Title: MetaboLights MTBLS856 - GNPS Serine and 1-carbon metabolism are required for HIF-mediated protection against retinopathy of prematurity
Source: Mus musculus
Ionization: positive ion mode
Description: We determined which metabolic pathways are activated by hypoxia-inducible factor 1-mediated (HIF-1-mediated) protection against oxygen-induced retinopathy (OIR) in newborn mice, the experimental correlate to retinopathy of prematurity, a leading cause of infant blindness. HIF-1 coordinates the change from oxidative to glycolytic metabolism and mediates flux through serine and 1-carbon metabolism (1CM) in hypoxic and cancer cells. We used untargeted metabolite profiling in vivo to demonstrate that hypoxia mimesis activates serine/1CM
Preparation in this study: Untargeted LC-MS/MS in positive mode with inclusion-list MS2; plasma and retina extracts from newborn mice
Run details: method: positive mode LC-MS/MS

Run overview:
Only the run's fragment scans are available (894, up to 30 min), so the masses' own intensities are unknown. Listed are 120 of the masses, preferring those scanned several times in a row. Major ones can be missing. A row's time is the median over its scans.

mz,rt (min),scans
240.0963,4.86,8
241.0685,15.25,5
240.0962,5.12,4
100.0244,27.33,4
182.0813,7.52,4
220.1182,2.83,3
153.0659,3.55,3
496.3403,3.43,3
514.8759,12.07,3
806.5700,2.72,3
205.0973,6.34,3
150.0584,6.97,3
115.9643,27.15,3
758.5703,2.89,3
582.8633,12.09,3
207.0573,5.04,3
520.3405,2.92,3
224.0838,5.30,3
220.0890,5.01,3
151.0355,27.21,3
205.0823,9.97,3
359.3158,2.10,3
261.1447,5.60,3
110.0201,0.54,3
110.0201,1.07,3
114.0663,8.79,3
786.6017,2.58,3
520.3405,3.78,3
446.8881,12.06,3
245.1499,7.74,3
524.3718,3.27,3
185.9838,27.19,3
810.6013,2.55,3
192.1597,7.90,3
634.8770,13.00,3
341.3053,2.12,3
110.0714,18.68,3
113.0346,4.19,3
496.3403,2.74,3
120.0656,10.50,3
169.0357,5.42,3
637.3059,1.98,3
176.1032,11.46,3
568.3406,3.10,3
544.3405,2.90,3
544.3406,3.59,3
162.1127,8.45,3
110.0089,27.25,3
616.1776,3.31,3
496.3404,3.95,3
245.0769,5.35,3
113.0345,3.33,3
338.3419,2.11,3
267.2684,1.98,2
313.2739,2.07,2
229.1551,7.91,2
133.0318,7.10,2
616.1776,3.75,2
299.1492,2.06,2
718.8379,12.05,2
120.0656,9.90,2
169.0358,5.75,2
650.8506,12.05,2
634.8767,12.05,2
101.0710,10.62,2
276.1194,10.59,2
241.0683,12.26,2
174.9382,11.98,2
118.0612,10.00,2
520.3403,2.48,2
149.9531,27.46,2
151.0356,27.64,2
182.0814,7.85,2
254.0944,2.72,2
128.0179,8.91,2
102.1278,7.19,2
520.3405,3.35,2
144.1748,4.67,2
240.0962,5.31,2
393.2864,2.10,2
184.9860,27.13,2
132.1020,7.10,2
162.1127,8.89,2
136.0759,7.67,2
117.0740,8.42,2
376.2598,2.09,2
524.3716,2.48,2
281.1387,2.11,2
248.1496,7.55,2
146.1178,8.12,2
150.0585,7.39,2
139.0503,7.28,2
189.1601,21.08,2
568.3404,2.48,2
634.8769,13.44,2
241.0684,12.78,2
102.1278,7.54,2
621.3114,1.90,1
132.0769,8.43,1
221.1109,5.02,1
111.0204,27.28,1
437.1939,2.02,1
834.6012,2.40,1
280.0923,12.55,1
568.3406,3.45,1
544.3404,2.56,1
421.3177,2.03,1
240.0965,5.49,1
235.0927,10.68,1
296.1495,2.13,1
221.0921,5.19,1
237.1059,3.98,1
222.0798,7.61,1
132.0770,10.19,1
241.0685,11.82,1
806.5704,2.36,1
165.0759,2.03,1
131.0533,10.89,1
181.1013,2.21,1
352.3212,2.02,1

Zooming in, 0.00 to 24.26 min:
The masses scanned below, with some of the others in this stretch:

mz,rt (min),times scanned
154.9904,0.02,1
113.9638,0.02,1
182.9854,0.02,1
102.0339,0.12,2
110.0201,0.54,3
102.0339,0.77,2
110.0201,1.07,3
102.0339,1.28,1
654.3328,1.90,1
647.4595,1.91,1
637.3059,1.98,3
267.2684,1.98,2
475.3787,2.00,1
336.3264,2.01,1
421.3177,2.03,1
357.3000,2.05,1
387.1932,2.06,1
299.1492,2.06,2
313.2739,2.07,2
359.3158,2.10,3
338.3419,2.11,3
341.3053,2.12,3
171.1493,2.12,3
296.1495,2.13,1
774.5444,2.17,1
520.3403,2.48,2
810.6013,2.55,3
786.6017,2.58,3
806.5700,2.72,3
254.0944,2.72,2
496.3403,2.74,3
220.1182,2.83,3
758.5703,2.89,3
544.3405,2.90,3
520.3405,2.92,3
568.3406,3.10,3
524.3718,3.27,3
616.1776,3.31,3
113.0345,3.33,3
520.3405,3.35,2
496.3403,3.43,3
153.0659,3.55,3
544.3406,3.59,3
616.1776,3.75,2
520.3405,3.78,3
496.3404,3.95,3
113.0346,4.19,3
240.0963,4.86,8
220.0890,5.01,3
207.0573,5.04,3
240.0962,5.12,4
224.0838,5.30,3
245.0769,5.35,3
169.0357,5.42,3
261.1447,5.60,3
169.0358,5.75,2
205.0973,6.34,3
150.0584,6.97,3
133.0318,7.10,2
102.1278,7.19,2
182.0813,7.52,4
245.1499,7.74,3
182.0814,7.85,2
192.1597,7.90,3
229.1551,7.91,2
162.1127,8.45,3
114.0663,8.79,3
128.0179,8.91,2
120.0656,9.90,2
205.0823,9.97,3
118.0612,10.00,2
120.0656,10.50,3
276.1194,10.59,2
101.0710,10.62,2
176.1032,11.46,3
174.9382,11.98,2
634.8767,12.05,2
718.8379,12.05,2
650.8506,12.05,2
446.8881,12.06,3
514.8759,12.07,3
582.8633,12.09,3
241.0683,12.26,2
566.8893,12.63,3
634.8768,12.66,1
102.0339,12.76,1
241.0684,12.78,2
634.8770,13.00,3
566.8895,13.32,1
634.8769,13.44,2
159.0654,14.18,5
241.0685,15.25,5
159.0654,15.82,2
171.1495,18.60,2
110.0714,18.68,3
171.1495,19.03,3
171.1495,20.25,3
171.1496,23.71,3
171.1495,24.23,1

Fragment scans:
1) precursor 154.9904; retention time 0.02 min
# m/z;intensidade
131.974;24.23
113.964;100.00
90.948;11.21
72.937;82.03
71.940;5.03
Reads as inorganic or metal-containing ion. Estimated probability 0.80.

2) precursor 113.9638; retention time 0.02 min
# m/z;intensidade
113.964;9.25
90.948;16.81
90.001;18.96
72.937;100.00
Reads as inorganic or metal-containing ion. Estimated probability 0.65.

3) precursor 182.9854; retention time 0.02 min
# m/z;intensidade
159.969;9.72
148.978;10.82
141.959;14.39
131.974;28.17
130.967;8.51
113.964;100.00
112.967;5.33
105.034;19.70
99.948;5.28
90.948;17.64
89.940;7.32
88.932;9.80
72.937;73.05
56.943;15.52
Reads as inorganic or metal-containing ion. Estimated probability 0.80.

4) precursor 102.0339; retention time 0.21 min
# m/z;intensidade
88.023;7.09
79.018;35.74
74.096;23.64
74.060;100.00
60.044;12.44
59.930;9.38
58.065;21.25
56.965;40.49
Not annotated.

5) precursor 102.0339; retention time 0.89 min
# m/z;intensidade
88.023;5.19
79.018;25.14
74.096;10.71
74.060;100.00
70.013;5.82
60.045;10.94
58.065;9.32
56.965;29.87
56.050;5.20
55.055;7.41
Unassigned.

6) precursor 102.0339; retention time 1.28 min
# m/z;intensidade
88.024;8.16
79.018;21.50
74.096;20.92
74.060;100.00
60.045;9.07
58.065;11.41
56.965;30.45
No annotation.

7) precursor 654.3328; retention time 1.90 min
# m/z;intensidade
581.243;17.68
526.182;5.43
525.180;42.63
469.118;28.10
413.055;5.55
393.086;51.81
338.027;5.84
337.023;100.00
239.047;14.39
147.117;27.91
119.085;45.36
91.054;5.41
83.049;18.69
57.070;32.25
Ion formula probably C33H54NO8P2+. Estimated probability 0.59.
Assigned peaks: 57.070 C4H9+ | 83.049 C5H7O+ | 91.054 C7H7+ | 119.085 C9H11+ | 147.117 C11H15+ | 239.047 C11H12O4P+ | 337.023 C11H15O8P2+ | 393.086 C15H23O8P2+ | 413.055 C17H19O8P2+ | 469.118 C21H27O8P2+ | 525.180 C25H35O8P2+ | 581.243 C29H43O8P2+
Possible structures for C33H50O8P2 [M+NH4]+ (probability): CC(C)(C)c1ccc(OP2(=O)OCC3(CO2)COP(=O)(Oc2ccc(C(C)(C)C)cc2C(C)(C)C)OC3)c(C(C)(C)C)c1 (0.35) | something else (0.65)

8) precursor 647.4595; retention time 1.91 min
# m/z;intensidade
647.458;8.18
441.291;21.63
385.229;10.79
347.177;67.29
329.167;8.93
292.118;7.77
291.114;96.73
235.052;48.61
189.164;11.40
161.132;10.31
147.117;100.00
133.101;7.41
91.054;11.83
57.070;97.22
Tentatively Irgafos 168, CC(C)(C)c1ccc(OP(Oc2ccc(C(C)(C)C)cc2C(C)(C)C)Oc2ccc(C(C)(C)C)cc2C(C)(C)C)c(C(C)(C)C)c1 (C42H63O3P, [M+H]+). Estimated probability 0.50. Likely class: Benzene and substituted derivatives.
Assigned peaks: 57.070 C4H9+ | 91.054 C7H7+ | 133.101 C10H13+ | 147.117 C11H15+ | 161.132 C12H17+ | 189.164 C14H21+ | 235.052 C12H12O3P+ | 291.114 C16H20O3P+ | 347.177 C20H28O3P+ | 647.458 C42H64O3P+ (precursor)
Possible structures for C42H63O3P [M+H]+ (probability): Irgafos 168, CC(C)(C)c1ccc(OP(Oc2ccc(C(C)(C)C)cc2C(C)(C)C)Oc2ccc(C(C)(C)C)cc2C(C)(C)C)c(C(C)(C)C)c1 (0.50) | tris(3,5-ditert-butylphenyl) phosphite, CC(C)(C)c1cc(OP(Oc2cc(C(C)(C)C)cc(C(C)(C)C)c2)Oc2cc(C(C)(C)C)cc(C(C)(C)C)c2)cc(C(C)(C)C)c1 (0.07) | something else (0.43)

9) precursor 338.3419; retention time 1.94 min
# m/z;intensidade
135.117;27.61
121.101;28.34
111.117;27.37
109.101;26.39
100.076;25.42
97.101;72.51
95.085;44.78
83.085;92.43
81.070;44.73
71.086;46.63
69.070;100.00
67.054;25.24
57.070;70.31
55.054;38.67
C22H44NO+; most likely C22H43NO as [M+H]+. No structure assigned. Estimated probability 0.90. Likely class: Fatty Acyls.
Assigned peaks: 55.054 C4H7+ | 57.070 C4H9+ | 67.054 C5H7+ | 69.070 C5H9+ | 71.086 C5H11+ | 81.070 C6H9+ | 83.085 C6H11+ | 95.085 C7H11+ | 97.101 C7H13+ | 100.076 C5H10NO+ | 109.101 C8H13+ | 111.117 C8H15+ | 121.101 C9H13+ | 135.117 C10H15+

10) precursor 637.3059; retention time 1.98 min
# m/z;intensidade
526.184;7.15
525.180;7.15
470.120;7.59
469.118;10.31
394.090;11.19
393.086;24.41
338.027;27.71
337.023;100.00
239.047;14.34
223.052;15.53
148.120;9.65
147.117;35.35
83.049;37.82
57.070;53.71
Ion formula probably C33H51O8P2+. This scan alone may not settle the call. Estimated probability 0.75.
Assigned peaks: 57.070 C4H9+ | 83.049 C5H7O+ | 147.117 C11H15+ | 223.052 C11H12O3P+ | 239.047 C11H12O4P+ | 337.023 C11H15O8P2+ | 393.086 C15H23O8P2+ | 469.118 C21H27O8P2+ | 525.180 C25H35O8P2+
Possible structures for C33H50O8P2 [M+H]+ (probability): CC(C)(C)c1ccc(OP2OCC3(CO2)COP(Oc2ccc(C(C)(CO)CO)cc2C(C)(C)C)OC3)c(C(C)(C)C)c1 (in silico) (0.08) | CC(C)(C)c1ccc(OP2(=O)OCC3(CO2)COP(=O)(Oc2ccc(C(C)(C)C)cc2C(C)(C)C)OC3)c(C(C)(C)C)c1 (0.07) | something else (0.85)

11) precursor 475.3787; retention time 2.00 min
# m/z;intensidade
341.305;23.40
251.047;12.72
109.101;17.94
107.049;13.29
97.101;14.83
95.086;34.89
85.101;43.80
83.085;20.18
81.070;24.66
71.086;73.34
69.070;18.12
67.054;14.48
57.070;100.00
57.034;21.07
Ion formula probably C30H51O4+. Estimated probability 0.89.
Assigned peaks: 57.034 C3H5O+ | 57.070 C4H9+ | 67.054 C5H7+ | 69.070 C5H9+ | 71.086 C5H11+ | 81.070 C6H9+ | 83.085 C6H11+ | 85.101 C6H13+ | 95.086 C7H11+ | 97.101 C7H13+ | 107.049 C7H7O+ | 109.101 C8H13+ | 341.305 C21H41O3+

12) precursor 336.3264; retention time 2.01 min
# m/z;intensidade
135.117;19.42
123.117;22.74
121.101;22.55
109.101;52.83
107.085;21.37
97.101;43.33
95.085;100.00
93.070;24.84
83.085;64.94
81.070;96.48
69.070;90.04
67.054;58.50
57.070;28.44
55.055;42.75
A weak lead: FA 22:2 amide, C22H41NO, [M+H]+. Estimated probability 0.61.
Assigned peaks: 55.055 C4H7+ | 57.070 C4H9+ | 67.054 C5H7+ | 69.070 C5H9+ | 81.070 C6H9+ | 83.085 C6H11+ | 93.070 C7H9+ | 95.085 C7H11+ | 97.101 C7H13+ | 107.085 C8H11+ | 109.101 C8H13+ | 121.101 C9H13+ | 123.117 C9H15+ | 135.117 C10H15+

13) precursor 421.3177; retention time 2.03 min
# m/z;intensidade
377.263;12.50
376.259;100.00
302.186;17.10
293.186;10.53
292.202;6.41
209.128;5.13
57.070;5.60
Formula candidates: C23H41N4O3+, score 0.48. Losses from the precursor: C2H7N to 376.259. Low-mass fragments fit 57.070 C4H9+.

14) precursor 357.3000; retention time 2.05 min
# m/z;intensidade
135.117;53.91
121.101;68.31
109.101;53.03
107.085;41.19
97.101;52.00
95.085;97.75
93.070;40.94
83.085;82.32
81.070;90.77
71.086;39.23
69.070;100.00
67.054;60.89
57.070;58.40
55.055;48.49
A weak lead: MG 18:1, C21H40O4, [M+H]+. Estimated probability 0.51.
Assigned peaks: 55.055 C4H7+ | 57.070 C4H9+ | 67.054 C5H7+ | 69.070 C5H9+ | 71.086 C5H11+ | 81.070 C6H9+ | 83.085 C6H11+ | 93.070 C7H9+ | 95.085 C7H11+ | 97.101 C7H13+ | 107.085 C8H11+ | 109.101 C8H13+ | 121.101 C9H13+ | 135.117 C10H15+

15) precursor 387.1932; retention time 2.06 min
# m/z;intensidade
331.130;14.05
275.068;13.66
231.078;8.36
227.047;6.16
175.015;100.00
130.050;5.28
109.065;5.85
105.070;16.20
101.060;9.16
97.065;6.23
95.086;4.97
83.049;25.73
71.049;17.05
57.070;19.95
Ion formula probably C21H27N2O5+.

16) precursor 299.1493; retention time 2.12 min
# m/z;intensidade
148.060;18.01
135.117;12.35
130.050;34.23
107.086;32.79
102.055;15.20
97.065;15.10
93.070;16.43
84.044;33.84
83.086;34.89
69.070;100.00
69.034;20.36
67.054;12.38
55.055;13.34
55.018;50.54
Ion formula probably C15H23O6+. Estimated probability 0.54.
Assigned peaks: 55.018 C3H3O+ | 55.055 C4H7+ | 67.054 C5H7+ | 69.034 C4H5O+ | 69.070 C5H9+ | 83.086 C6H11+ | 93.070 C7H9+ | 97.065 C6H9O+ | 107.086 C8H11+ | 135.117 C10H15+

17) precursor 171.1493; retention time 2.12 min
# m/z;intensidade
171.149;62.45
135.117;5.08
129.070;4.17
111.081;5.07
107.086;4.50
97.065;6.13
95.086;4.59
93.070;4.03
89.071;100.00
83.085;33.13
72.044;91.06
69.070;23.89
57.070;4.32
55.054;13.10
Tentatively 3-Cyclohexyl-1,1-dimethylurea, CN(C)C(=O)NC1CCCCC1 (C9H18N2O, [M+H]+). Estimated probability 0.60.
Assigned peaks: 55.054 C4H7+ | 57.070 C4H9+ | 69.070 C5H9+ | 72.044 C3H6NO+ | 83.085 C6H11+ | 89.071 C3H9N2O+ | 93.070 C7H9+ | 95.086 C7H11+ | 97.065 C6H9O+ | 107.086 C8H11+ | 111.081 C7H11O+ | 171.149 C9H19N2O+ (precursor)
Possible structures for C9H18N2O [M+H]+ (probability): 3-Cyclohexyl-1,1-dimethylurea, CN(C)C(=O)NC1CCCCC1 (0.60) | something else (0.40)

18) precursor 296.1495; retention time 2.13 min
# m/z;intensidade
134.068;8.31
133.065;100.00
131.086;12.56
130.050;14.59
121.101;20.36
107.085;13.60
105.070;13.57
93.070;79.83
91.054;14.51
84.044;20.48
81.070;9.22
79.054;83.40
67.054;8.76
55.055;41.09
C15H22NO5+; most likely C15H21NO5 as [M+H]+. No structure assigned. Estimated probability 0.88. Likely class: Carboxylic acids and derivatives.
Assigned peaks: 55.055 C4H7+ | 67.054 C5H7+ | 79.054 C6H7+ | 81.070 C6H9+ | 84.044 C4H6NO+ | 91.054 C7H7+ | 93.070 C7H9+ | 105.070 C8H9+ | 107.085 C8H11+ | 121.101 C9H13+ | 130.050 C5H8NO3+ | 131.086 C10H11+ | 133.065 C9H9O+

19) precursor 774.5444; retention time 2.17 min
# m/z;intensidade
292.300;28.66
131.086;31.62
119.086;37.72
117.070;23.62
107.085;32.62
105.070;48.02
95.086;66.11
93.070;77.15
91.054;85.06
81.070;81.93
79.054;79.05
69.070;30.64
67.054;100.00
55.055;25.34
Ion formula probably C45H77NO7P+. Estimated probability 0.89. Likely class: Glycerophospholipids.
Assigned peaks: 55.055 C4H7+ | 67.054 C5H7+ | 69.070 C5H9+ | 79.054 C6H7+ | 81.070 C6H9+ | 91.054 C7H7+ | 93.070 C7H9+ | 95.086 C7H11+ | 105.070 C8H9+ | 107.085 C8H11+ | 117.070 C9H9+ | 119.086 C9H11+ | 131.086 C10H11+ | 292.300 C20H38N+

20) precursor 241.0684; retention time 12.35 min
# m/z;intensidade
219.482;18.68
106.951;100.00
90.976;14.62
Ion formula probably C9H14NaO6+. Another ion of the same compound would help confirm this. Some main peaks are unassigned, so the spectrum may be mixed.

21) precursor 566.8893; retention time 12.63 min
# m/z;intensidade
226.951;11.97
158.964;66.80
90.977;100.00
Reads as salt cluster ion. Estimated probability 0.65.

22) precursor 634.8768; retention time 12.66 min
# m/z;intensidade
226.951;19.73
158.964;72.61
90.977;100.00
Reads as salt cluster ion. Estimated probability 0.89.

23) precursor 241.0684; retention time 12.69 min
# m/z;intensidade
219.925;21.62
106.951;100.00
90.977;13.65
Ion formula probably C9H14NaO6+. Another ion of the same compound would help confirm this. Some main peaks are unassigned, so the spectrum may be mixed.

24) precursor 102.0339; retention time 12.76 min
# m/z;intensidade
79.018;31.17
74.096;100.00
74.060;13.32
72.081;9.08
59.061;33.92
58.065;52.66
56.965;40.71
Unassigned.

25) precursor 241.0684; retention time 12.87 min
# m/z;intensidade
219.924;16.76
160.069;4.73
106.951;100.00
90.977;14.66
The ion is C9H14NaO6+. Another ion of the same compound would help confirm this. Some main peaks are unassigned, so the spectrum may be mixed.

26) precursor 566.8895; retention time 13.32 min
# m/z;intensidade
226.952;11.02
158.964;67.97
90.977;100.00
Reads as salt cluster ion. Estimated probability 0.65.

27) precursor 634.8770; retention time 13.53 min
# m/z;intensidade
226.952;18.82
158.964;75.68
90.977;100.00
Reads as salt cluster ion. Estimated probability 0.89.

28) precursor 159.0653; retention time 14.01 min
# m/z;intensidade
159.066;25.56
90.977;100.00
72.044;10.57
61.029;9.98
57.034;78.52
The ion is C7H11O4+. This scan alone may not settle the call.

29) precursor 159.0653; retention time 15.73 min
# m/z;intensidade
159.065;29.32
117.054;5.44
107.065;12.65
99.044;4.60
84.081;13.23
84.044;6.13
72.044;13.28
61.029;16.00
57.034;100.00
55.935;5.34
Low-mass fragments fit 117.054 C5H9O3+, 84.044 C4H6NO+, 61.029 C2H5O2+, 57.034 C3H5O+.

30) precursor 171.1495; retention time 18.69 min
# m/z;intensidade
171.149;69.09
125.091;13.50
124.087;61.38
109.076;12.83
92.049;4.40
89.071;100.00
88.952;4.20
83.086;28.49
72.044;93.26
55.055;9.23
[M+H]+ of C9H18N2O; a weak lead is 3-Cyclohexyl-1,1-dimethylurea, CN(C)C(=O)NC1CCCCC1 or something close to it. Estimated probability 0.55.
Assigned peaks: 55.055 C4H7+ | 72.044 C3H6NO+ | 83.086 C6H11+ | 89.071 C3H9N2O+ | 92.049 C6H6N+ | 109.076 C6H9N2+ | 171.149 C9H19N2O+ (precursor)
Possible structures for C9H18N2O [M+H]+ (probability): 3-Cyclohexyl-1,1-dimethylurea, CN(C)C(=O)NC1CCCCC1 (0.32) | something else (0.68)

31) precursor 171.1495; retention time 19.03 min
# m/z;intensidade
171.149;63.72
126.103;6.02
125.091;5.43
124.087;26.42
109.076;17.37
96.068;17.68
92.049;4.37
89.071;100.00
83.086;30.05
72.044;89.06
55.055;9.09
C9H19N2O+; most likely C9H18N2O as [M+H]+. No structure assigned. Estimated probability 0.87.
Assigned peaks: 55.055 C4H7+ | 72.044 C3H6NO+ | 83.086 C6H11+ | 89.071 C3H9N2O+ | 92.049 C6H6N+ | 109.076 C6H9N2+ | 171.149 C9H19N2O+ (precursor)
Possible structures for C9H18N2O [M+H]+ (probability): 3-Cyclohexyl-1,1-dimethylurea, CN(C)C(=O)NC1CCCCC1 (0.27) | something else (0.73)

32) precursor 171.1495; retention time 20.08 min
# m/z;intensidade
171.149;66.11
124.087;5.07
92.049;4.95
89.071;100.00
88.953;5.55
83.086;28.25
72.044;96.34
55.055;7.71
C9H19N2O+; most likely C9H18N2O as [M+H]+. No structure assigned. Estimated probability 0.90.
Assigned peaks: 55.055 C4H7+ | 72.044 C3H6NO+ | 83.086 C6H11+ | 89.071 C3H9N2O+ | 92.049 C6H6N+ | 171.149 C9H19N2O+ (precursor)
Possible structures for C9H18N2O [M+H]+ (probability): 3-Cyclohexyl-1,1-dimethylurea, CN(C)C(=O)NC1CCCCC1 (0.28) | something else (0.72)

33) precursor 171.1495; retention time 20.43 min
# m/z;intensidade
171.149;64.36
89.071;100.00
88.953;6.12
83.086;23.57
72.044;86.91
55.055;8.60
C9H19N2O+; most likely C9H18N2O as [M+H]+. No structure assigned. Estimated probability 0.90.
Assigned peaks: 55.055 C4H7+ | 72.044 C3H6NO+ | 83.086 C6H11+ | 89.071 C3H9N2O+ | 171.149 C9H19N2O+ (precursor)
Possible structures for C9H18N2O [M+H]+ (probability): 3-Cyclohexyl-1,1-dimethylurea, CN(C)C(=O)NC1CCCCC1 (0.28) | something else (0.72)

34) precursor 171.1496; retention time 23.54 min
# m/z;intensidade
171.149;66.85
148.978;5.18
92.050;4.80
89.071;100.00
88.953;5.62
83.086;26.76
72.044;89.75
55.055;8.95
C9H19N2O+; most likely C9H18N2O as [M+H]+. No structure assigned. Estimated probability 0.90.
Assigned peaks: 55.055 C4H7+ | 72.044 C3H6NO+ | 83.086 C6H11+ | 89.071 C3H9N2O+ | 92.050 C6H6N+ | 171.149 C9H19N2O+ (precursor)
Possible structures for C9H18N2O [M+H]+ (probability): 3-Cyclohexyl-1,1-dimethylurea, CN(C)C(=O)NC1CCCCC1 (0.28) | something else (0.72)

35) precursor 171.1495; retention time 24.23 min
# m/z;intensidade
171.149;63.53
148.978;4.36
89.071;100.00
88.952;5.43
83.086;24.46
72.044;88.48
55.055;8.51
C9H19N2O+; most likely C9H18N2O as [M+H]+. No structure assigned. Estimated probability 0.90.
Assigned peaks: 55.055 C4H7+ | 72.044 C3H6NO+ | 83.086 C6H11+ | 89.071 C3H9N2O+ | 171.149 C9H19N2O+ (precursor)
Possible structures for C9H18N2O [M+H]+ (probability): 3-Cyclohexyl-1,1-dimethylurea, CN(C)C(=O)NC1CCCCC1 (0.28) | something else (0.72)

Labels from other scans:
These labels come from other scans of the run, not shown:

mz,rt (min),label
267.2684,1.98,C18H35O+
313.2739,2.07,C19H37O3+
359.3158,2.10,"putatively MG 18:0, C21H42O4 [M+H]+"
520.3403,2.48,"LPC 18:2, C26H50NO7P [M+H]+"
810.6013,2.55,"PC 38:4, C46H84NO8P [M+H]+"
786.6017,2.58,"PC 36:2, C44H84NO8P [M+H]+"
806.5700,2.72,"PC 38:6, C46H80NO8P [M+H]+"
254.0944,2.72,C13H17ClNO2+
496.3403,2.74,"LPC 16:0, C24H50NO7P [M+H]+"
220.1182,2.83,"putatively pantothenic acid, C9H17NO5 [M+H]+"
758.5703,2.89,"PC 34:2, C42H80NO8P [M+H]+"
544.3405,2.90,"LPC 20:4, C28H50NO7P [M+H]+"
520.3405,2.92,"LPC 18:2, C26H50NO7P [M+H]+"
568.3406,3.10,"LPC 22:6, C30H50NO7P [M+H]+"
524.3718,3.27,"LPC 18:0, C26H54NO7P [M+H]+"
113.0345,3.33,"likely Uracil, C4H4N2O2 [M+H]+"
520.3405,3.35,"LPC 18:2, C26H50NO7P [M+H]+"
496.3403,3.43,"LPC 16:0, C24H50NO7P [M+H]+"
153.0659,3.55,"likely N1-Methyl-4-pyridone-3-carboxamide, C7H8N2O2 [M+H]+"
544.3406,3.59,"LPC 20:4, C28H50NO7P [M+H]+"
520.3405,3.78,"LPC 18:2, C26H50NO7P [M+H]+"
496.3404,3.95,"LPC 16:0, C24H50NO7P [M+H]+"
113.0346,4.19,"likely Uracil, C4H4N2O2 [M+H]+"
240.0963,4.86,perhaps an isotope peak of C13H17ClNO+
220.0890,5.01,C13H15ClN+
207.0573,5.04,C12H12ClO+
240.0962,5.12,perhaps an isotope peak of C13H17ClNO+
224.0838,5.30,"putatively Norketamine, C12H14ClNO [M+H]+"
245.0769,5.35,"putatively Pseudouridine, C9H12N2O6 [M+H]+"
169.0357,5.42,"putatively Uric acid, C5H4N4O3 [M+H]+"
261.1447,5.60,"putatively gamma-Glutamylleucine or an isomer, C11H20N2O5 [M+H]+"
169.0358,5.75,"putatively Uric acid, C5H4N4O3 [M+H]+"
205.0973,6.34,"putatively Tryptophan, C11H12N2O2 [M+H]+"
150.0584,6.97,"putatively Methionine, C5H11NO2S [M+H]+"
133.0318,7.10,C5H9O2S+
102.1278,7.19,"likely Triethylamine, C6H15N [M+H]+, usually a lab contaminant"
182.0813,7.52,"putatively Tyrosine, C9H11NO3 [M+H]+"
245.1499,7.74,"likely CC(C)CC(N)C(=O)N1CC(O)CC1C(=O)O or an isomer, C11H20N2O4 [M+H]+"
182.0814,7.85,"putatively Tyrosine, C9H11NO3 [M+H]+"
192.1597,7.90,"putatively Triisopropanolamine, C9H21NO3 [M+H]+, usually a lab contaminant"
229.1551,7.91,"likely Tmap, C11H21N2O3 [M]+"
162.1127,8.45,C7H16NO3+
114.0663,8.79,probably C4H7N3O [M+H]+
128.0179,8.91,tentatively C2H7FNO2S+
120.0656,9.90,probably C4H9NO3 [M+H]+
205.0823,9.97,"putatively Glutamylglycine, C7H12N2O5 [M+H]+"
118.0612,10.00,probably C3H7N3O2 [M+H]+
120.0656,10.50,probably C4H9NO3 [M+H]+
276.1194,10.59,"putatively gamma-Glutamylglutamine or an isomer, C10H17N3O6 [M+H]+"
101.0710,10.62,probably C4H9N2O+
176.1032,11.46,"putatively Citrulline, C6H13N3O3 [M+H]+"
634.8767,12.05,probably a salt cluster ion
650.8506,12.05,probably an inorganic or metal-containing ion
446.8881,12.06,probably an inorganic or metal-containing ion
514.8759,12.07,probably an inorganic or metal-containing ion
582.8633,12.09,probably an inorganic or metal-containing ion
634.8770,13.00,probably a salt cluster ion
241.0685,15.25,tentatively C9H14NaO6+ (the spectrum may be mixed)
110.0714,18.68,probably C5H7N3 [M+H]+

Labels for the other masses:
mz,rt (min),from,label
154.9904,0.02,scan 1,probably an inorganic or metal-containing ion
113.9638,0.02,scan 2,probably an inorganic or metal-containing ion
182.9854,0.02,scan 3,probably an inorganic or metal-containing ion
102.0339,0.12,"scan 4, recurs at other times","unknown (perhaps background, or a peak's tail)"
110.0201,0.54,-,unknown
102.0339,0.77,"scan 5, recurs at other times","unknown (perhaps background, or a peak's tail)"
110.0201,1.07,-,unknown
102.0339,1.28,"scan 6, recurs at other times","unknown (perhaps background, or a peak's tail)"
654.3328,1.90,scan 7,tentatively C33H54NO8P2+
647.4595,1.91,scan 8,"tentatively Irgafos 168, C42H63O3P [M+H]+, usually a lab contaminant"
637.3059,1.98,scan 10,tentatively C33H51O8P2+
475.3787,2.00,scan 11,tentatively C30H51O4+
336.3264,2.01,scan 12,"tentatively FA 22:2 amide, C22H41NO [M+H]+, usually a lab contaminant"
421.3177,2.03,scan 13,unknown
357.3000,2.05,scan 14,"tentatively MG 18:1, C21H40O4 [M+H]+"
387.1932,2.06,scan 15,tentatively C21H27N2O5+
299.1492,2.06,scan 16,tentatively C15H23O6+
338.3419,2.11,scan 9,probably C22H43NO [M+H]+
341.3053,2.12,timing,probably [M+H-H2O]+ of the molecule that gives 359.3158 (putatively MG 18:0)
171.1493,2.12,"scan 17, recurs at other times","tentatively 3-Cyclohexyl-1,1-dimethylurea, C9H18N2O [M+H]+ (perhaps background, or a peak's tail)"
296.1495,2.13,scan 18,probably C15H21NO5 [M+H]+
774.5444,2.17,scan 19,tentatively C45H77NO7P+
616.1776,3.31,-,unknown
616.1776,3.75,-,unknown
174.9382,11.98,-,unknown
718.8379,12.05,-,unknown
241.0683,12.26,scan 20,tentatively C9H14NaO6+ (the spectrum may be mixed)
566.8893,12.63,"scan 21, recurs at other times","probably a salt cluster ion (perhaps background, or a peak's tail)"
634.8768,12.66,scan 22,probably a salt cluster ion
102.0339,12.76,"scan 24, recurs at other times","unknown (perhaps background, or a peak's tail)"
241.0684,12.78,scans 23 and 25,tentatively C9H14NaO6+ (the spectrum may be mixed)
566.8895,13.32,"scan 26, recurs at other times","probably a salt cluster ion (perhaps background, or a peak's tail)"
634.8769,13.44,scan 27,probably a salt cluster ion
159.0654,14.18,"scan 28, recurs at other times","probably C7H11O4+ (perhaps background, or a peak's tail)"
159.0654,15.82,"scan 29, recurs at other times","unknown (perhaps background, or a peak's tail)"
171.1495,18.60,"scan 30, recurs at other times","tentatively 3-Cyclohexyl-1,1-dimethylurea or an isomer, C9H18N2O [M+H]+ (perhaps background, or a peak's tail)"
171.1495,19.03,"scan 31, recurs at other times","probably C9H18N2O [M+H]+ (perhaps background, or a peak's tail)"
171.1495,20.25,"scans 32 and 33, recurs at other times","probably C9H18N2O [M+H]+ (perhaps background, or a peak's tail)"
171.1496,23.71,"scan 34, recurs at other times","probably C9H18N2O [M+H]+ (perhaps background, or a peak's tail)"
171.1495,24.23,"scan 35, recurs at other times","probably C9H18N2O [M+H]+ (perhaps background, or a peak's tail)"

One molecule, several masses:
- At 2.10 min, 2 masses probably come from one molecule, putatively MG 18:0 (C21H42O4): 359.3158 [M+H]+ and 341.3053 [M+H-H2O]+.